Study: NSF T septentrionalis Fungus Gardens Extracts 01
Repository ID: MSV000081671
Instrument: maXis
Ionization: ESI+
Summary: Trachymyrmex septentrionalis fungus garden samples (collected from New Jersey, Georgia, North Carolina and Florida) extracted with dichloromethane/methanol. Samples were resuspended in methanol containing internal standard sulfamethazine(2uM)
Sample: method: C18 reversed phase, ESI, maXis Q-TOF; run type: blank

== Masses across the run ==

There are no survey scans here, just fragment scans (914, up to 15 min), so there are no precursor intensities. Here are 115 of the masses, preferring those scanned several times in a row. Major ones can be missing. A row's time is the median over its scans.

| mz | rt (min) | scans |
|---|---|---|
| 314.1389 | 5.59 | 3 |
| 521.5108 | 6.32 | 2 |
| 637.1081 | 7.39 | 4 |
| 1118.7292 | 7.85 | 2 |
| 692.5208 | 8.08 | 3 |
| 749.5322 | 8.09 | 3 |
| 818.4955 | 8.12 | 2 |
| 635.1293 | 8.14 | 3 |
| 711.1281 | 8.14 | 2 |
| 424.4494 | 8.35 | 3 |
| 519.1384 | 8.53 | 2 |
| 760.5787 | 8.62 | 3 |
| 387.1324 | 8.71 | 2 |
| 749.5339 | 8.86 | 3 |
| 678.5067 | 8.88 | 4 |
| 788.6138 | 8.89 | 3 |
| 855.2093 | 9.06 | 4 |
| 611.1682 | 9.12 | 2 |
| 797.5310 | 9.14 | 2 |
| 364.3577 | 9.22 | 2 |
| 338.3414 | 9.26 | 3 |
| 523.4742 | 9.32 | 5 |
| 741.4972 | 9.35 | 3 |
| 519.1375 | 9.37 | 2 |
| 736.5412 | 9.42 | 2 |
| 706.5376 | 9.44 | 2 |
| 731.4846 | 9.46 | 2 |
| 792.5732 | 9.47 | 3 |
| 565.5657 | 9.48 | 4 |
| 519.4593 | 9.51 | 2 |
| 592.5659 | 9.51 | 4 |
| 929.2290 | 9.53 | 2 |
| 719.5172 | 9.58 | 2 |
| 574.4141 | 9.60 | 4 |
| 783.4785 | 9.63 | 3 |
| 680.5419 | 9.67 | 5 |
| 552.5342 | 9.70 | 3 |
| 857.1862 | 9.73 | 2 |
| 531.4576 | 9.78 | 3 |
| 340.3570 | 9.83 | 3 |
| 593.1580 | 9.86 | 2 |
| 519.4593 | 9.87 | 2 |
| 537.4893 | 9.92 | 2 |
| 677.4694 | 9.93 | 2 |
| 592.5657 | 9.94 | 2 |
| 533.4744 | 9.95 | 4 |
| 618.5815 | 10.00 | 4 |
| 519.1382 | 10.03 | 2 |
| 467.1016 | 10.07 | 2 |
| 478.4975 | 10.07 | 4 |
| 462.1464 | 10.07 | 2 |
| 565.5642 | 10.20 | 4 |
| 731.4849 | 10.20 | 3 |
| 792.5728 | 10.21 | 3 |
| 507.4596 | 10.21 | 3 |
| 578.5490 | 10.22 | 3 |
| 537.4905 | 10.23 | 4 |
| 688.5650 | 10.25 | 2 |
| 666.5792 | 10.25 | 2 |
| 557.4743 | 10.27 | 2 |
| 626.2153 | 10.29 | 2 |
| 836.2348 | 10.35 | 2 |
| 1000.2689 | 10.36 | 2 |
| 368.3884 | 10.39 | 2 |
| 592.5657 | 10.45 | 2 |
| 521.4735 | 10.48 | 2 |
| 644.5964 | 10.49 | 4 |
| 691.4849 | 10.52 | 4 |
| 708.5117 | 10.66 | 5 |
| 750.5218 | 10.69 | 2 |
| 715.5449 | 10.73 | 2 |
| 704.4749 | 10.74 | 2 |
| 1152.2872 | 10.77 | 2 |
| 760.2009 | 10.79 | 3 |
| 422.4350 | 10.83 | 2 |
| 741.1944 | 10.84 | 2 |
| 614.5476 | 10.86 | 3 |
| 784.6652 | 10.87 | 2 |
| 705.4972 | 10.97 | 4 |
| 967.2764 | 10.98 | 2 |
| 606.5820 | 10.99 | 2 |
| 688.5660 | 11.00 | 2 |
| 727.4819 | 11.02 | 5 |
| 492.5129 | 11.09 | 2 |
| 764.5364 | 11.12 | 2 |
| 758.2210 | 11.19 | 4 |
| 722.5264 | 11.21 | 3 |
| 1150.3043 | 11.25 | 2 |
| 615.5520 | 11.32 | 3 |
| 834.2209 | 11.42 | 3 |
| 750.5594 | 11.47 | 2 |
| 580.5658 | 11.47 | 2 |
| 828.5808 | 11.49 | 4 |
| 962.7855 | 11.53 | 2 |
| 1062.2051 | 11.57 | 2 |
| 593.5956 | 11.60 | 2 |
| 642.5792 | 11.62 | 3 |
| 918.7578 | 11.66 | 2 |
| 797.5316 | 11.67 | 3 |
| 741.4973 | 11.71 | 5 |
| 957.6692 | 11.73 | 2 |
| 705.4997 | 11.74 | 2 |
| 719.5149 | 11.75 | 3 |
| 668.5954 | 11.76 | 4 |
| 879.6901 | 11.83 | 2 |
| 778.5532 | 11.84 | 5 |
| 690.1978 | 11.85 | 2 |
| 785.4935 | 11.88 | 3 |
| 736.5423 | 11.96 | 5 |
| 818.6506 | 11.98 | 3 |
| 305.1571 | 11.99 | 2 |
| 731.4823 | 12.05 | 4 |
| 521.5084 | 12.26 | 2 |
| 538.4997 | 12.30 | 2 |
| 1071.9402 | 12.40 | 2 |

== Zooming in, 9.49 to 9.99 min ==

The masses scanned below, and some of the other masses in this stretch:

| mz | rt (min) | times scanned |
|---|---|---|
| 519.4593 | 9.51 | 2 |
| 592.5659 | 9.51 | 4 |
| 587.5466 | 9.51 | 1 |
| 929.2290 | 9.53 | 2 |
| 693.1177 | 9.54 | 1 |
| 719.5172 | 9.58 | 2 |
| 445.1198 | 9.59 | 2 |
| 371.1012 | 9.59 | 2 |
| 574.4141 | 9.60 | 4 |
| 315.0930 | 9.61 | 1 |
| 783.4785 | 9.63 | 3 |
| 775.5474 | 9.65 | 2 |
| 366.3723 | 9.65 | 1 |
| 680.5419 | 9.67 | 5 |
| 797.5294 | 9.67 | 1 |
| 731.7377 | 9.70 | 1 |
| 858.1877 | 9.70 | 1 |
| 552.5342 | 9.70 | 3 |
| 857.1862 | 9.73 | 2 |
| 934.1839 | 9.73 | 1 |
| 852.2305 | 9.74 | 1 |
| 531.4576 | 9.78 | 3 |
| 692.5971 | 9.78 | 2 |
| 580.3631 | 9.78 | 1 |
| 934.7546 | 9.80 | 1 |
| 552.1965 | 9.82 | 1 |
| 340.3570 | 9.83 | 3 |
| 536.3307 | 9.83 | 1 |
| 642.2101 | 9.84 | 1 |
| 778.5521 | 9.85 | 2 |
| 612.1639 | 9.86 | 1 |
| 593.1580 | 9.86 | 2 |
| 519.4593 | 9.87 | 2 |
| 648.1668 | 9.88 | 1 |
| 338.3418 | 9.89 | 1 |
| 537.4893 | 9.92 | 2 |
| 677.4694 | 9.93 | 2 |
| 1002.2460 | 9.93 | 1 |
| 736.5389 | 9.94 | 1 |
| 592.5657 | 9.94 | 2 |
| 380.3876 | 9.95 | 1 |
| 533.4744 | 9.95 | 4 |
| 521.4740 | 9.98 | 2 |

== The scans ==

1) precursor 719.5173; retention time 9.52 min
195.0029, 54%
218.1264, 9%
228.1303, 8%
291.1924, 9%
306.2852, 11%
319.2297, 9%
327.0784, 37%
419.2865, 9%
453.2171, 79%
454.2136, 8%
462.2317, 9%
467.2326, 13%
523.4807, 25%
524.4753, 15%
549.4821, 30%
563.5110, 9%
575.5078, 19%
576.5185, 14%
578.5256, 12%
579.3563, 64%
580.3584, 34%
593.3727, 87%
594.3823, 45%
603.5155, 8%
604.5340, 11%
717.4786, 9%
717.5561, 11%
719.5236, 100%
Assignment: Ion formula probably C39H76O9P+. A better scan would help confirm this. Some main peaks are unassigned, so the spectrum may be mixed.

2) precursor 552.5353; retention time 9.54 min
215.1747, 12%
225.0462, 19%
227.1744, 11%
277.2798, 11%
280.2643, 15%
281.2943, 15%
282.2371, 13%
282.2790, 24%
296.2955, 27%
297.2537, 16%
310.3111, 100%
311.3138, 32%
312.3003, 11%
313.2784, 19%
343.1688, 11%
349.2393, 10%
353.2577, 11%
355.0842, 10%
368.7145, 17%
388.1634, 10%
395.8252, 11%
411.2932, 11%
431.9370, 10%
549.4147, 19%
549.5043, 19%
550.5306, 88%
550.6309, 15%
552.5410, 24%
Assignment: Ion formula probably C35H70NO3+.

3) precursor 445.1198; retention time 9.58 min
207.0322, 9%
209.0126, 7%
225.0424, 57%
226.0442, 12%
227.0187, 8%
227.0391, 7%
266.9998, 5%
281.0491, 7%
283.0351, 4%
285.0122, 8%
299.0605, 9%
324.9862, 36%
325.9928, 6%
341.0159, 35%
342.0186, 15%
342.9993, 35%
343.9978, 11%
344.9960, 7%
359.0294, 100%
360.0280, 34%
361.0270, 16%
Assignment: Reads as siloxane background ion. (p = 0.95)

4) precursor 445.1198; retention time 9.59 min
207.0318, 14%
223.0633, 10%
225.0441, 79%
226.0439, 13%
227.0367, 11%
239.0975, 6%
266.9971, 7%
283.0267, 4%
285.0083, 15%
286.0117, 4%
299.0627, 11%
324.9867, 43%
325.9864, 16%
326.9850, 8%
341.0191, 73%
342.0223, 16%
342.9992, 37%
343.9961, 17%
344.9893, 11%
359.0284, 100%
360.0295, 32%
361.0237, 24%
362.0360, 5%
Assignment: Reads as siloxane background ion. (p = 0.95)

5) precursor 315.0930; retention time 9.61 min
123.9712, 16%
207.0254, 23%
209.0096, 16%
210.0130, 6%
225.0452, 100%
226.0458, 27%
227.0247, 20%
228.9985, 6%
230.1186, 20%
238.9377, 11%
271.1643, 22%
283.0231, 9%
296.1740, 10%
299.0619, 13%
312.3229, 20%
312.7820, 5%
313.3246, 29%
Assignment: Reads as siloxane background ion. A better scan would help confirm this. (p = 0.93)

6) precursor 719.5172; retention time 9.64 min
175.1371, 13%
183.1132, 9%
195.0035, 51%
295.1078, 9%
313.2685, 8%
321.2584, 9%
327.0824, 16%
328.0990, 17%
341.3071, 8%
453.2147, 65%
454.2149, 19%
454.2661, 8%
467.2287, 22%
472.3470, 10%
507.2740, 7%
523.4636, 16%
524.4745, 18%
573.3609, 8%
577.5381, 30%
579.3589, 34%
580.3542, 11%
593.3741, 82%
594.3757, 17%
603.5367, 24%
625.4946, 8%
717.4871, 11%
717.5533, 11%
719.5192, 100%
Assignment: Ion formula probably C39H76O9P+. A better scan would help confirm this. Some main peaks are unassigned, so the spectrum may be mixed.

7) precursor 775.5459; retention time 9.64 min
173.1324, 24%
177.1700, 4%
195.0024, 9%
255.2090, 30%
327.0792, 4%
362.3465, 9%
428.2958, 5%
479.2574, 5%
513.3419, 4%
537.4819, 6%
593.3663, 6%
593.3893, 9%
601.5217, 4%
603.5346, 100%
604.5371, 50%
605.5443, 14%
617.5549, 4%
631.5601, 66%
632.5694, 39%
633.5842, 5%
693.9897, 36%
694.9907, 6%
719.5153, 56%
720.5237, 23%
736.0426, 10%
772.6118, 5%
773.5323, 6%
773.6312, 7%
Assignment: C42H80O10P+; most likely C42H79O10P as [M+H]+. No structure assigned.

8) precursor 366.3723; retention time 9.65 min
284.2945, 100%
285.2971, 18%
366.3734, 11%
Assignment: [M+H]+ of C24H47NO; a weak lead is N-cyclohexyloctadecanamide, CCCCCCCCCCCCCCCCCC(=O)NC1CCCCC1 or something close to it. (p = 0.66).
Assigned peaks:
  m/z 284.2945 C18H38NO+ (C6H10 lost)
  m/z 366.3734 precursor

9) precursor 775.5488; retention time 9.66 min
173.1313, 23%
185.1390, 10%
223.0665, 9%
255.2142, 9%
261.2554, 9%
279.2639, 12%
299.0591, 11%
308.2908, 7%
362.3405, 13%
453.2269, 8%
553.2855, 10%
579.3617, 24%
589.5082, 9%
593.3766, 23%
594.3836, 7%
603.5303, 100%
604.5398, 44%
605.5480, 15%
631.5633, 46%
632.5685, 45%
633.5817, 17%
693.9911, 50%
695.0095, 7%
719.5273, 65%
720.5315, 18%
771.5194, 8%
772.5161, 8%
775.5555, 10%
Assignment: Ion formula probably C42H80O10P+.

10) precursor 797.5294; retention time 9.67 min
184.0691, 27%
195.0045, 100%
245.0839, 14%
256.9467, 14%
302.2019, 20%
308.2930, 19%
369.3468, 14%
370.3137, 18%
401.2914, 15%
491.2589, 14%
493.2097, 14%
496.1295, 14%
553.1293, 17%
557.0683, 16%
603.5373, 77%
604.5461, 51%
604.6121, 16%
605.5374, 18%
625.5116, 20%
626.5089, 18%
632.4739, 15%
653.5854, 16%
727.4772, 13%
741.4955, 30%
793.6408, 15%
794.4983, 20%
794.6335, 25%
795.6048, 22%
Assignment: C42H79NaO10P+; most likely C42H79O10P as [M+Na]+. No structure assigned.

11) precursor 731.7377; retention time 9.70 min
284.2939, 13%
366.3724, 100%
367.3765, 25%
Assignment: Appears at about the same time as scan 8, and the two masses fit one molecule, C24H47NO, as [M+H]+ there and [2M+H]+ here. The ion is then C48H95N2O2+.
Assigned peaks:
  m/z 284.2939 C18H38NO+
  m/z 366.3724 C24H48NO+

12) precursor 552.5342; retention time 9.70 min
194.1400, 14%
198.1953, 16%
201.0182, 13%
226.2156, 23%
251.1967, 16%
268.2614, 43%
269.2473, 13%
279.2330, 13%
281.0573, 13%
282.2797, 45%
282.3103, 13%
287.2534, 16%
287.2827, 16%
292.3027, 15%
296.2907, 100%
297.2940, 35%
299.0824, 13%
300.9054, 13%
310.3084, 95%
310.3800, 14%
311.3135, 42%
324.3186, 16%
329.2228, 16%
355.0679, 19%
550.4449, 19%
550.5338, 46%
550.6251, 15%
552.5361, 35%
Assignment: Ion formula probably C35H70NO3+.

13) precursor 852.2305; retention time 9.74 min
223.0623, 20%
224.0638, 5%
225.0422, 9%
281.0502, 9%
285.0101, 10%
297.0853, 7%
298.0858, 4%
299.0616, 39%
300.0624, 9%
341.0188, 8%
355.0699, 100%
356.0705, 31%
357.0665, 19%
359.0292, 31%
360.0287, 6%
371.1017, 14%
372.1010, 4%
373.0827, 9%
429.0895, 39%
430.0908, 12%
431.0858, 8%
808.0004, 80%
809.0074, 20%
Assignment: Reads as siloxane background ion. (p = 0.95)

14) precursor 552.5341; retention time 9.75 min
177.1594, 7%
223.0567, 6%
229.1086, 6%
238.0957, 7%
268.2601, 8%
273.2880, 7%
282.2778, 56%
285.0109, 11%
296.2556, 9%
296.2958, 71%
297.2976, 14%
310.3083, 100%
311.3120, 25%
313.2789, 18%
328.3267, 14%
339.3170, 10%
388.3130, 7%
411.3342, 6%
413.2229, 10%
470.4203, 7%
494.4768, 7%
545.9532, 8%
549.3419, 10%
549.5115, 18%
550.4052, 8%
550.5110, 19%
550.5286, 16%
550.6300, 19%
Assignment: Ion formula probably C35H70NO3+.

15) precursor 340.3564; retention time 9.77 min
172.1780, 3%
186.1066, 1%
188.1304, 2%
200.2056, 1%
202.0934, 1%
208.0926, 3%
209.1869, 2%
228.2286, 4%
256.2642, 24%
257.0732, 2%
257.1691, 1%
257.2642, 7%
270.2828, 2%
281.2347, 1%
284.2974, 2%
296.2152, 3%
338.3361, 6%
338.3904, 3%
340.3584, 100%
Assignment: Ion formula probably C22H46NO+.

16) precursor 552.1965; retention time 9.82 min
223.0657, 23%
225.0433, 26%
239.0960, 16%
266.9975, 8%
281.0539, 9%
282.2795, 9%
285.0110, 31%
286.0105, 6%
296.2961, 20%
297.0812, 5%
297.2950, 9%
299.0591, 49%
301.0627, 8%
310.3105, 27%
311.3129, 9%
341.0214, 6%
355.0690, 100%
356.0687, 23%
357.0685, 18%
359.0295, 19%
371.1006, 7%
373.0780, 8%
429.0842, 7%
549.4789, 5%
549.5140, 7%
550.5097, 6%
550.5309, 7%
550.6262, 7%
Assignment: Reads as siloxane background ion. (p = 0.95)

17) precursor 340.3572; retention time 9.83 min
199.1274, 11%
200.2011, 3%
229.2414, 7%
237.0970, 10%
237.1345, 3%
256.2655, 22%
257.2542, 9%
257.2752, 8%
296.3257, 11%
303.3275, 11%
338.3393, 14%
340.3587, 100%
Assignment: The ion is C22H46NO+. A better scan would help confirm this.

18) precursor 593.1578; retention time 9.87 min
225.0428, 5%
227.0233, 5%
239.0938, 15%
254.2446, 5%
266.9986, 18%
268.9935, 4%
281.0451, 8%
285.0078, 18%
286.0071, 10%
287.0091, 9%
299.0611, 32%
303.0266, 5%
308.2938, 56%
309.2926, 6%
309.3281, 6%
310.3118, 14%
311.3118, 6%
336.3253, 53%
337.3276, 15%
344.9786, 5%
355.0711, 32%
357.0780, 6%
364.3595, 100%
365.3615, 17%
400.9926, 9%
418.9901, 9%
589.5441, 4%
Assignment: Reads as siloxane background ion. A better scan would help confirm this. (p = 0.93)

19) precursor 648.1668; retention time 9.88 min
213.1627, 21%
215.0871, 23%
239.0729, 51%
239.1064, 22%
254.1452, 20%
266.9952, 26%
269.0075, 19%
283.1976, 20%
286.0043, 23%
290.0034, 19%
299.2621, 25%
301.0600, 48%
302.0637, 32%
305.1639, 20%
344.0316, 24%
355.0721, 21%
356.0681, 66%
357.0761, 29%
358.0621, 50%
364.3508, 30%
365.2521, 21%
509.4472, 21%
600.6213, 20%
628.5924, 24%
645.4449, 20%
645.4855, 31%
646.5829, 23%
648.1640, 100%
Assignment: Tentative formulas, best first: C28H30N3O15+, score 0.10.

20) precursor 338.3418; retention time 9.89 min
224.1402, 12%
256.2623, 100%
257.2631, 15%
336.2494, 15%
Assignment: The ion is C22H44NO+. (p = 0.90).
Ranked candidates for C22H43NO [M+H]+:
  N-cyclohexylhexadecanamide, CCCCCCCCCCCCCCCC(=O)NC1CCCCC1, p=0.18
  other, p=0.82
Assigned peaks:
  m/z 256.2623 C16H34NO+ (C6H10 lost)

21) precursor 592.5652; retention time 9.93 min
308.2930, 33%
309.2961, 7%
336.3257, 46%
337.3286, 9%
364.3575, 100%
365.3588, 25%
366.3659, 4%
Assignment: C38H74NO3+; most likely C38H73NO3 as [M+H]+. No structure assigned. (p = 0.73).
Assigned peaks:
  m/z 336.3257 C22H42NO+
  m/z 364.3575 C24H46NO+

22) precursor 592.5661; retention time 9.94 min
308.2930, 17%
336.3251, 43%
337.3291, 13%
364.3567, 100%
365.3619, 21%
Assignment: Tentative formulas, best first: C38H74NO3+, score 0.80. If right, neutral C38H73NO3, [M+H]+. If C38H74NO3+: fragment formulas: 364.3567 C24H46NO+, 336.3251 C22H42NO+, 308.2930 C20H38NO+.

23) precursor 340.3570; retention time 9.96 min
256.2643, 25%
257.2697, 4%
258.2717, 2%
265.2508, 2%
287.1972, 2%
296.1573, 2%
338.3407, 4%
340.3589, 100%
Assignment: The ion is C22H46NO+. A better scan would help confirm this. (p = 0.92).
Assigned peaks:
  m/z 256.2643 C16H34NO+ (C6H12 lost)
  m/z 340.3589 precursor

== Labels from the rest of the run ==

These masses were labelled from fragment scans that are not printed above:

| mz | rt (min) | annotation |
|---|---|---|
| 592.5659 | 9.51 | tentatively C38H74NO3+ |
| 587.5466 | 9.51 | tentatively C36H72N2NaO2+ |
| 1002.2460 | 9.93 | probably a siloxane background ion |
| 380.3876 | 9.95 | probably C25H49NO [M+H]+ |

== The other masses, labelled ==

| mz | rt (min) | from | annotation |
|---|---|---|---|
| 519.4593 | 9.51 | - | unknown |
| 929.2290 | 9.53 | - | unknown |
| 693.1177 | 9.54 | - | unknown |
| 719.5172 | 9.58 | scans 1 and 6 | tentatively C39H76O9P+ (the spectrum may be mixed) |
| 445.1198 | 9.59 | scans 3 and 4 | probably a siloxane background ion |
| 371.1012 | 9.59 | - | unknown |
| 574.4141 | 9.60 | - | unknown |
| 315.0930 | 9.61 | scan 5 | probably a siloxane background ion |
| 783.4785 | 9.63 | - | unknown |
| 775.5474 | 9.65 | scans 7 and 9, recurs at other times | probably C42H79O10P [M+H]+ (perhaps background, or a peak's tail) |
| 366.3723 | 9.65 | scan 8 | tentatively N-cyclohexyloctadecanamide or an isomer, C24H47NO [M+H]+, usually a lab contaminant |
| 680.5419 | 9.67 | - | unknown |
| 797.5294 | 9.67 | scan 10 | probably C42H79O10P [M+Na]+ |
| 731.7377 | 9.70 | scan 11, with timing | probably [2M+H]+ of the molecule that gives 366.3723 (tentatively N-cyclohexyloctadecanamide or an isomer), usually a lab contaminant |
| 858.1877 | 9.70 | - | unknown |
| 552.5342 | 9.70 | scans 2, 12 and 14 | tentatively C35H70NO3+ |
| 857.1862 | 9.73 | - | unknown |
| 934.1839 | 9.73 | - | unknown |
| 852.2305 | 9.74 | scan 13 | probably a siloxane background ion |
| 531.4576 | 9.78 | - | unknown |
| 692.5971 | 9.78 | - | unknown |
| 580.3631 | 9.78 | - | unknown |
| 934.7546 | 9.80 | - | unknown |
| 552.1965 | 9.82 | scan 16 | probably a siloxane background ion |
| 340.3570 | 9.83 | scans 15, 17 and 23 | tentatively C22H46NO+ |
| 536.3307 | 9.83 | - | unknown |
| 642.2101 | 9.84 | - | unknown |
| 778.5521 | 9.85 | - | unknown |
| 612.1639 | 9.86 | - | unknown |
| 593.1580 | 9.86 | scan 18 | probably a siloxane background ion |
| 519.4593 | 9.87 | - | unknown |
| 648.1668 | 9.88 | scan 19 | unknown |
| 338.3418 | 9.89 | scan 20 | C22H44NO+ |
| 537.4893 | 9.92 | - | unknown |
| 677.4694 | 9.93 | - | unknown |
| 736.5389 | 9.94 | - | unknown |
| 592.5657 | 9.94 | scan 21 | probably C38H73NO3 [M+H]+ |
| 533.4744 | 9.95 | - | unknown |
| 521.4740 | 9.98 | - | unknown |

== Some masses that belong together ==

- At 9.65 min, 2 masses probably come from one molecule, tentatively N-cyclohexyloctadecanamide or an isomer (C24H47NO), usually a lab contaminant: 366.3723 [M+H]+ and 731.7377 [2M+H]+.